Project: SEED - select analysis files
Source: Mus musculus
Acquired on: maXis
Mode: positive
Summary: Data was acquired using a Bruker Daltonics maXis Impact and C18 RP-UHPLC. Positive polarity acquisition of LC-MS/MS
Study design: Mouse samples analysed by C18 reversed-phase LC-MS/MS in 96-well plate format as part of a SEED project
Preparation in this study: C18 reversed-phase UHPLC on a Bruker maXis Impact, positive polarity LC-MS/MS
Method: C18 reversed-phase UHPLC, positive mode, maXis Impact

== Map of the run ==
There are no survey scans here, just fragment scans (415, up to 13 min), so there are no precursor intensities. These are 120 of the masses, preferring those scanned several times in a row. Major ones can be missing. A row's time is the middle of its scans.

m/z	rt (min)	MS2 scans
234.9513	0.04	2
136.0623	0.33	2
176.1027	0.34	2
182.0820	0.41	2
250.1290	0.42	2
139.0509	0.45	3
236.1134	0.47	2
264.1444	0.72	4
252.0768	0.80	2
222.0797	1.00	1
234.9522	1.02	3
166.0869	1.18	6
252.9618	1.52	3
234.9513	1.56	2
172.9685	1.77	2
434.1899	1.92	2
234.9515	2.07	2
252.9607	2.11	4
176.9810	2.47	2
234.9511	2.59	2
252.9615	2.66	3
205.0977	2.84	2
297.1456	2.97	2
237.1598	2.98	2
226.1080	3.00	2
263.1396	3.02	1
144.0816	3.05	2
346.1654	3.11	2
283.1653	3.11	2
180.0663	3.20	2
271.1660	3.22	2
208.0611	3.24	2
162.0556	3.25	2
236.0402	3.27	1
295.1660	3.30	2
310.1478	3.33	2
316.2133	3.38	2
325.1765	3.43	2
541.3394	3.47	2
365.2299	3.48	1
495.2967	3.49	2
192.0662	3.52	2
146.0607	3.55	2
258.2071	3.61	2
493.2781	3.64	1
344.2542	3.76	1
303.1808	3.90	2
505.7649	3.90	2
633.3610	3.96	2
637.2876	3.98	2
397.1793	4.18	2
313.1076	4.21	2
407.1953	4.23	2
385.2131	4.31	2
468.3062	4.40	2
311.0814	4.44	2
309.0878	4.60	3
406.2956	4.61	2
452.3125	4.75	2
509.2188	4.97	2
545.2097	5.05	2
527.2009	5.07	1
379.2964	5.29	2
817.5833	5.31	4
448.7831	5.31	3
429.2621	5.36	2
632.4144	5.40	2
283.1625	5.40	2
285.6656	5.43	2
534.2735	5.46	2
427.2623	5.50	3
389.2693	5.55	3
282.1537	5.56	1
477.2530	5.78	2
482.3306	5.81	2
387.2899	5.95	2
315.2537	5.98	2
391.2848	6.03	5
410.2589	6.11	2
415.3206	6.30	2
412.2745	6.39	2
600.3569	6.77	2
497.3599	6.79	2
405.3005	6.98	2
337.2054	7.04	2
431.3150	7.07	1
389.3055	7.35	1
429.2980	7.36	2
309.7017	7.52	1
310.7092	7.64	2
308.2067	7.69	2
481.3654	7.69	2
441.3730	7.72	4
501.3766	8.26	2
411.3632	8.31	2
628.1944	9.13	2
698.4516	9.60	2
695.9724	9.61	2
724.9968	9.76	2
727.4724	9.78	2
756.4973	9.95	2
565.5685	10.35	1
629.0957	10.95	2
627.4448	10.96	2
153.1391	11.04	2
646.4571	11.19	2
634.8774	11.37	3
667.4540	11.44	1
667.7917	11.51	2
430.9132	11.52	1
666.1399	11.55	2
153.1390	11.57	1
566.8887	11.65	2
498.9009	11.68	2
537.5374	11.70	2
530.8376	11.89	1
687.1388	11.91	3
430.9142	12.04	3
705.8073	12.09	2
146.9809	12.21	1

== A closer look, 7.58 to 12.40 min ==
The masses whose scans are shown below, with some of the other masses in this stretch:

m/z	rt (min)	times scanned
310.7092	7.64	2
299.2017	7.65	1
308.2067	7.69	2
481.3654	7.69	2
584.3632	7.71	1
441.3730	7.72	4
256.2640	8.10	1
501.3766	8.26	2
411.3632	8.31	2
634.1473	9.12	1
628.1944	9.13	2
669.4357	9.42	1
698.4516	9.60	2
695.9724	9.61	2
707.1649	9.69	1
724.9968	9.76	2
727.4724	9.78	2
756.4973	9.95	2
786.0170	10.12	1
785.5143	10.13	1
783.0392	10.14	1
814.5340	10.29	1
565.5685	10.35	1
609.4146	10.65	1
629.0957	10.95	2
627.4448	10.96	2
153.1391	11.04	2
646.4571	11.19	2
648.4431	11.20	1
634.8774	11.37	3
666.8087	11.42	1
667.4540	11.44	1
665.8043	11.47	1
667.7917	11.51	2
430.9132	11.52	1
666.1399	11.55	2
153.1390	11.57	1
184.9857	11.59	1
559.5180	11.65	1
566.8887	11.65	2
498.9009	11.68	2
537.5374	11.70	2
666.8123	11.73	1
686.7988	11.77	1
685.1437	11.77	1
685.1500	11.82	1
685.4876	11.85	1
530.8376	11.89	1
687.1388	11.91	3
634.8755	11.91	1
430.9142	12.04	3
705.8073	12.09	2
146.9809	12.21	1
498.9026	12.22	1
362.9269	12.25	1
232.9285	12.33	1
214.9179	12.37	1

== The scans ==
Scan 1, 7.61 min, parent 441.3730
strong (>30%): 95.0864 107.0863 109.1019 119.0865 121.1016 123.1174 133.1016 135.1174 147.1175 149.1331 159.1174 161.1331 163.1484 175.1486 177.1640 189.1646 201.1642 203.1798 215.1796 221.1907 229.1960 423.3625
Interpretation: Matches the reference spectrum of Soyaspongenol C. Formula C30H48O2, ion [M+H]+, structure CC1(C)C=CC2(C)CCC3(C)C(=CCC4C5(C)CCC(O)C(C)(CO)C5CCC43C)C2C1. (Lipids and lipid-like molecules / Prenol lipids).
Peak formulas, by exact mass: 95.0864 = C7H11+; 107.0863 = C8H11+; 109.1019 = C8H13+; 119.0865 = C9H11+; 121.1016 = C9H13+; 123.1174 = C9H15+; 133.1016 = C10H13+; 135.1174 = C10H15+; 147.1175 = C11H15+; 149.1331 = C11H17+; 159.1174 = C12H15+; 161.1331 = C12H17+; 163.1484 = C12H19+; 175.1486 = C13H19+; 177.1640 = C13H21+; 189.1646 = C14H21+; 201.1642 = C15H21+; 203.1798 = C15H23+; 215.1796 = C16H23+; 221.1907 = C15H25O+; 229.1960 = C17H25+; 423.3625 = C30H47O+ (loss of H2O)

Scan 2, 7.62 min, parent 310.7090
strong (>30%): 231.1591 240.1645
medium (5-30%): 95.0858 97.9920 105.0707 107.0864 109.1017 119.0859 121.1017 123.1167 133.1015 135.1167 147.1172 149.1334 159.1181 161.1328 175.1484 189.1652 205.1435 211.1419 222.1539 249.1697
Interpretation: Fragments with one fitting formula: 109.1017 C8H13+, 107.0864 C8H11+, 105.0707 C8H9+, 95.0858 C7H11+.

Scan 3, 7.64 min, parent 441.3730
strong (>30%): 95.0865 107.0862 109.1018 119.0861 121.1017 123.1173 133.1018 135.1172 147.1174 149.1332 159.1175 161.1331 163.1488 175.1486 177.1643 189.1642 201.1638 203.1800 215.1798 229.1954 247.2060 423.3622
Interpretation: [M+H]+, C30H48O2, CC1(C)C=CC2(C)CCC3(C)C(=CCC4C5(C)CCC(O)C(C)(CO)C5CCC43C)C2C1, Soyaspongenol C [level 2]. Compound class: Lipids and lipid-like molecules / Prenol lipids.
Peak formulas, by exact mass: 95.0865 = C7H11+; 107.0862 = C8H11+; 109.1018 = C8H13+; 119.0861 = C9H11+; 121.1017 = C9H13+; 123.1173 = C9H15+; 133.1018 = C10H13+; 135.1172 = C10H15+; 147.1174 = C11H15+; 149.1332 = C11H17+; 159.1175 = C12H15+; 161.1331 = C12H17+; 163.1488 = C12H19+; 175.1486 = C13H19+; 177.1643 = C13H21+; 189.1642 = C14H21+; 201.1638 = C15H21+; 203.1800 = C15H23+; 215.1798 = C16H23+; 229.1954 = C17H25+; 247.2060 = C17H27O+; 423.3622 = C30H47O+ (loss of H2O)

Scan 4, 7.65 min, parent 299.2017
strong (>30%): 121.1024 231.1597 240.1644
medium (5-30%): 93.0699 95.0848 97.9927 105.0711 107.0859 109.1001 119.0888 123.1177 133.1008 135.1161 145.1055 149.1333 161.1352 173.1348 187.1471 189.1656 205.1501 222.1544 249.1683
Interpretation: Fragments with one fitting formula: 149.1333 C11H17+, 123.1177 C9H15+, 121.1024 C9H13+, 107.0859 C8H11+, 105.0711 C8H9+, 93.0699 C7H9+.

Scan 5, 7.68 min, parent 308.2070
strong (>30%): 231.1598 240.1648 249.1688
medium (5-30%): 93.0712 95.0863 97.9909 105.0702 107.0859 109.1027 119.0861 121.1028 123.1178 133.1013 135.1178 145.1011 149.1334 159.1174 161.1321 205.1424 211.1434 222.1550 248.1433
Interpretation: Fragments with one fitting formula: 159.1174 C12H15+, 149.1334 C11H17+, 135.1178 C10H15+, 123.1178 C9H15+, 121.1028 C9H13+, 119.0861 C9H11+, 109.1027 C8H13+, 107.0859 C8H11+, 105.0702 C8H9+, 95.0863 C7H11+, 93.0712 C7H9+.

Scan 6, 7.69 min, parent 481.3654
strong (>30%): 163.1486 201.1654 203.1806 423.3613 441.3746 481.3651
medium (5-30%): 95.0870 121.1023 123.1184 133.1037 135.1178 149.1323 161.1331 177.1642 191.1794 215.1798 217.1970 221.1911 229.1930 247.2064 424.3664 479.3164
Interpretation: C30H50NaO3+; most likely C30H50O3 as [M+Na]+. No structure assigned. (p = 0.86).
Peak formulas, by exact mass: 95.0870 = C7H11+; 121.1023 = C9H13+; 123.1184 = C9H15+; 135.1178 = C10H15+; 149.1323 = C11H17+; 161.1331 = C12H17+; 163.1486 = C12H19+; 177.1642 = C13H21+; 191.1794 = C14H23+; 201.1654 = C15H21+; 203.1806 = C15H23+; 215.1798 = C16H23+; 217.1970 = C16H25+; 221.1911 = C15H25O+; 247.2064 = C17H27O+; 481.3651 = C30H50NaO3+ precursor

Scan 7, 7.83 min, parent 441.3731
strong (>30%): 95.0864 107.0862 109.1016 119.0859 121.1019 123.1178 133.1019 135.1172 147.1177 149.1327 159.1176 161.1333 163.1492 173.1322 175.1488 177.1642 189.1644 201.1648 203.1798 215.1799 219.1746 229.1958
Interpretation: Elutes with scan 6, and together they fit one molecule, C30H50O3, as [M+Na]+ there and [M+H-H2O]+ here. The ion is then C30H49O2+.
Peak formulas, by exact mass: 95.0864 = C7H11+; 107.0862 = C8H11+; 109.1016 = C8H13+; 119.0859 = C9H11+; 121.1019 = C9H13+; 123.1178 = C9H15+; 133.1019 = C10H13+; 135.1172 = C10H15+; 147.1177 = C11H15+; 149.1327 = C11H17+; 159.1176 = C12H15+; 161.1333 = C12H17+; 163.1492 = C12H19+; 173.1322 = C13H17+; 175.1488 = C13H19+; 177.1642 = C13H21+; 189.1644 = C14H21+; 201.1648 = C15H21+; 203.1798 = C15H23+; 215.1799 = C16H23+; 219.1746 = C15H23O+; 229.1958 = C17H25+

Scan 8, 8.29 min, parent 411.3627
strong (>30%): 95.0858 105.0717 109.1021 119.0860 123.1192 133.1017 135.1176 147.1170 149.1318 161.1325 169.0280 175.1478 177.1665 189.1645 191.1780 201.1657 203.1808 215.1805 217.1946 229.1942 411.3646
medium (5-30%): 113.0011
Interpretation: C29H47O+; most likely C29H46O as [M+H]+. No structure assigned. (p = 0.72). Class: Prenol lipids.
Peak formulas, by exact mass: 95.0858 = C7H11+; 109.1021 = C8H13+; 119.0860 = C9H11+; 133.1017 = C10H13+; 135.1176 = C10H15+; 147.1170 = C11H15+; 161.1325 = C12H17+; 175.1478 = C13H19+; 189.1645 = C14H21+; 201.1657 = C15H21+; 203.1808 = C15H23+; 215.1805 = C16H23+; 217.1946 = C16H25+; 411.3646 = C29H47O+ precursor
Structure candidates for C29H46O [M+H]+, most likely first: CC1(C)CCC2CCC3(C)C(=CCC4C5(C)CCC(=O)C(C)(C)C5CCC43C)C2C1 (21%); CC1CCC2(C)CCC3(C)C(=CCC4C5(C)CCC(=O)C(C)C5CCC43C)C2C1C (5%); something else (74%)

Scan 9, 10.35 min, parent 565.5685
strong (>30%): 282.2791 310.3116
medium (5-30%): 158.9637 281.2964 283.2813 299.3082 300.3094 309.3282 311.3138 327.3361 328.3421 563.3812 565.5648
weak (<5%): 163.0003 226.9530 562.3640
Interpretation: Likely N-[2-(hexadecanoylamino)ethyl]octadecanamide, CCCCCCCCCCCCCCCCCC(=O)NCCNC(=O)CCCCCCCCCCCCCCC or a close isomer (C36H72N2O2, [M+H]+). (p = 0.73). Class: Fatty Acyls.
Peak formulas, by exact mass: 281.2964 = C18H37N2+; 282.2791 = C18H36NO+; 299.3082 = C18H39N2O+; 309.3282 = C20H41N2+; 310.3116 = C20H40NO+; 327.3361 = C20H43N2O+; 565.5648 = C36H73N2O2+ precursor

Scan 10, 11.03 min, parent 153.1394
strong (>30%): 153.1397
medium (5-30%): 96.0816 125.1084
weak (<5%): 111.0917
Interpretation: Composition C9H17N2+; not identified further. (p = 1.00). Class: Azepanes.
Peak formulas, by exact mass: 96.0816 = C6H10N+ (loss of C3H7N); 111.0917 = C6H11N2+ (loss of C3H6); 125.1084 = C7H13N2+ (loss of C2H4); 153.1397 = C9H17N2+ precursor

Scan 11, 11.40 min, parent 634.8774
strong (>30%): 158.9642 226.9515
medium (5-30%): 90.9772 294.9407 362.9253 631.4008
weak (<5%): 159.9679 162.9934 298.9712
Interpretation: Likely salt cluster ion. (p = 0.80)

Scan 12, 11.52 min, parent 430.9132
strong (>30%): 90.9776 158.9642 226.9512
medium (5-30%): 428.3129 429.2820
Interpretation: Likely salt cluster ion. (p = 0.80)

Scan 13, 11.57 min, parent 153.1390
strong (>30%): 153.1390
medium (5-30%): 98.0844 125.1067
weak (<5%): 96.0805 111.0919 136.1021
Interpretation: Composition C9H17N2+; not identified further.

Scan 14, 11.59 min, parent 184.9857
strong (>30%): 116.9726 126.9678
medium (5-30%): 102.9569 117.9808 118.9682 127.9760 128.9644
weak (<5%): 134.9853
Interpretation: Likely inorganic or metal-containing ion. (p = 0.80)

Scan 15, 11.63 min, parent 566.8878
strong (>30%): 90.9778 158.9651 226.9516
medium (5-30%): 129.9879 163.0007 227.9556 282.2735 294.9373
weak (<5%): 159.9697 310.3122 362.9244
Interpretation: Likely salt cluster ion. (p = 0.80)

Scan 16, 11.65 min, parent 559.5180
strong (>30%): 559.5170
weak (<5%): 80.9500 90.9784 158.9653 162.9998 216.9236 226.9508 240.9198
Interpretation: Composition C34H68N2NaO2+; not identified further. This ion alone may not settle the call.

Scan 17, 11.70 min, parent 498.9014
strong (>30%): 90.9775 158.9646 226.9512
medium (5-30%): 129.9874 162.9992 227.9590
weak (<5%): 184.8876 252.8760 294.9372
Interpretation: Likely salt cluster ion. (p = 0.96)

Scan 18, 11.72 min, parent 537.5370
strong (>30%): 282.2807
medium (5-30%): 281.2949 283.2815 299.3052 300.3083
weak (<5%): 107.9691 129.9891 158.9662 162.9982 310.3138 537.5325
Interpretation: Tentatively N-[2-(hexadecanoylamino)ethyl]hexadecanamide, CCCCCCCCCCCCCCCC(=O)NCCNC(=O)CCCCCCCCCCCCCCC or a related isomer (C34H68N2O2, [M+H]+). (p = 0.68). Class: Fatty Acyls.
Peak formulas, by exact mass: 281.2949 = C18H37N2+; 282.2807 = C18H36NO+; 299.3052 = C18H39N2O+; 310.3138 = C20H40NO+; 537.5325 = C34H69N2O2+ precursor

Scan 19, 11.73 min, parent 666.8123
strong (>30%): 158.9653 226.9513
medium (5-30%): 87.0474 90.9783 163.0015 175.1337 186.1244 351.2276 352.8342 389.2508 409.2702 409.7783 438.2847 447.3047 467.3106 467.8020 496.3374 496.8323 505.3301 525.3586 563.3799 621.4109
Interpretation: Likely inorganic or metal-containing ion. A better scan would help confirm this. (p = 0.78)

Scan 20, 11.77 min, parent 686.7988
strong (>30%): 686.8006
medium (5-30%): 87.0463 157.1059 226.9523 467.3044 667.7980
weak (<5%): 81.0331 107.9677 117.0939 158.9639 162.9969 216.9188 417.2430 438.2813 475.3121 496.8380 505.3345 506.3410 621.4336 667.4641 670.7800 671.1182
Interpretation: Likely inorganic or metal-containing ion. A better scan would help confirm this. (p = 0.71)

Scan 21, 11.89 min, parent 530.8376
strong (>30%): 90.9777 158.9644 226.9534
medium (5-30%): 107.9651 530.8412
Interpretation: Probably not a sample metabolite as such: salt cluster ion, C5H9O12Cl2Na7K+. (p = 0.85)

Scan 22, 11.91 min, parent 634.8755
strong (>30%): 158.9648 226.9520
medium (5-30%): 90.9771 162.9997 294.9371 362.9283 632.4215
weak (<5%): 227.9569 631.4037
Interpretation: Likely salt cluster ion. (p = 0.80)

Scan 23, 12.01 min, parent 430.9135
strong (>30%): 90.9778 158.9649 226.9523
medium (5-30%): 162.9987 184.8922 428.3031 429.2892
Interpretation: Likely salt cluster ion. (p = 0.80)

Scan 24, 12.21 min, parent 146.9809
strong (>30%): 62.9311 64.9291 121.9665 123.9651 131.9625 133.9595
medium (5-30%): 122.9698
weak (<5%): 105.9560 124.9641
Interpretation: Likely inorganic or metal-containing ion. (p = 0.80)

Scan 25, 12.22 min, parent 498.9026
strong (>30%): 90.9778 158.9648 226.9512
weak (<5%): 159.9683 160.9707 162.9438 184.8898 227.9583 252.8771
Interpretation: Likely salt cluster ion. (p = 0.96)

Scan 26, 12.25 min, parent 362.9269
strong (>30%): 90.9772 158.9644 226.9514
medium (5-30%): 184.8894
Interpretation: Likely salt cluster ion. (p = 0.80)

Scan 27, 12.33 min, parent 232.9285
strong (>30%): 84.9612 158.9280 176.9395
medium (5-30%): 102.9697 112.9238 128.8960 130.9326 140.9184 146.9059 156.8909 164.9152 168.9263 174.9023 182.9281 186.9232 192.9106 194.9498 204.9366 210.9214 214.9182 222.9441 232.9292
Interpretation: Likely inorganic or metal-containing ion. (p = 0.80)

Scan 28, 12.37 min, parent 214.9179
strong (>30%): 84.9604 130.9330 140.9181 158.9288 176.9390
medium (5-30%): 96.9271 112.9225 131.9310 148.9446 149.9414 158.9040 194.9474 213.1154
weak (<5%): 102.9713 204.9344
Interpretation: Likely inorganic or metal-containing ion. (p = 0.80)

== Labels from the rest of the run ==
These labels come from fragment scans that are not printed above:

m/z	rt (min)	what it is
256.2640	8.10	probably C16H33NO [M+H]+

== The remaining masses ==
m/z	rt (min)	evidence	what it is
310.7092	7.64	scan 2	no label
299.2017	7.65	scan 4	no label
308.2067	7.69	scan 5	no label
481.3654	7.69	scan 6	probably C30H50O3 [M+Na]+
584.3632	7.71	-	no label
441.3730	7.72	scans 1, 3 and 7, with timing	putatively Soyaspongenol C, C30H48O2 [M+H]+, though it may just be [M+H-H2O]+ of the molecule that gives 481.3654 (C30H50O3)
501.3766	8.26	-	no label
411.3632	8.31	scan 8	probably C29H46O [M+H]+
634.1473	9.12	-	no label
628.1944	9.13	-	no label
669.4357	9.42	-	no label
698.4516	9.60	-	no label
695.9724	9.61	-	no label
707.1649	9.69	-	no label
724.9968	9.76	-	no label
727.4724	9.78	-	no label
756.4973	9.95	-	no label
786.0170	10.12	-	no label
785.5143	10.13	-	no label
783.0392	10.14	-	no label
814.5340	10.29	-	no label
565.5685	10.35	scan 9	likely N-[2-(hexadecanoylamino)ethyl]octadecanamide or an isomer, C36H72N2O2 [M+H]+, usually a lab contaminant
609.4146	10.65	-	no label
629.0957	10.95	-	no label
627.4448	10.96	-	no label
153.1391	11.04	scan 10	C9H17N2+
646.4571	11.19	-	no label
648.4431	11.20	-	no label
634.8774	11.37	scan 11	probably a salt cluster ion
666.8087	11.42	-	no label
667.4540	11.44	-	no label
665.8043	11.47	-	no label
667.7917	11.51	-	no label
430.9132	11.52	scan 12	probably a salt cluster ion
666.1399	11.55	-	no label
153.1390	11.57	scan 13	probably C9H17N2+
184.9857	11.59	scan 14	probably an inorganic or metal-containing ion
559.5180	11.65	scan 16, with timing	probably [M+Na]+ of the molecule that gives 537.5374 (tentatively N-[2-(hexadecanoylamino)ethyl]hexadecanamide or an isomer), usually a lab contaminant
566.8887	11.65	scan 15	probably a salt cluster ion
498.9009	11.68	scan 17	probably a salt cluster ion
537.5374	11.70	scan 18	tentatively N-[2-(hexadecanoylamino)ethyl]hexadecanamide or an isomer, C34H68N2O2 [M+H]+, usually a lab contaminant
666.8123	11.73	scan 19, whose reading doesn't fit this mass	no label
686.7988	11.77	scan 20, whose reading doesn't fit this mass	no label
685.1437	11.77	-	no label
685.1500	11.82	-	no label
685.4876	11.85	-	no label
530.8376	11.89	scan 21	probably a salt cluster ion
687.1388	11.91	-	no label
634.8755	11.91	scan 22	probably a salt cluster ion
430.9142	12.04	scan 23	probably a salt cluster ion
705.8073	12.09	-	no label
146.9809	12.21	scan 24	probably an inorganic or metal-containing ion
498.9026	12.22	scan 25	probably a salt cluster ion
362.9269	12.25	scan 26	probably a salt cluster ion
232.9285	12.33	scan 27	probably an inorganic or metal-containing ion
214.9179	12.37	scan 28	probably an inorganic or metal-containing ion

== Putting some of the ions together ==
- At 11.70 min, 2 masses probably come from one molecule, tentatively N-[2-(hexadecanoylamino)ethyl]hexadecanamide or an isomer (C34H68N2O2), usually a lab contaminant: 537.5374 [M+H]+ and 559.5180 [M+Na]+.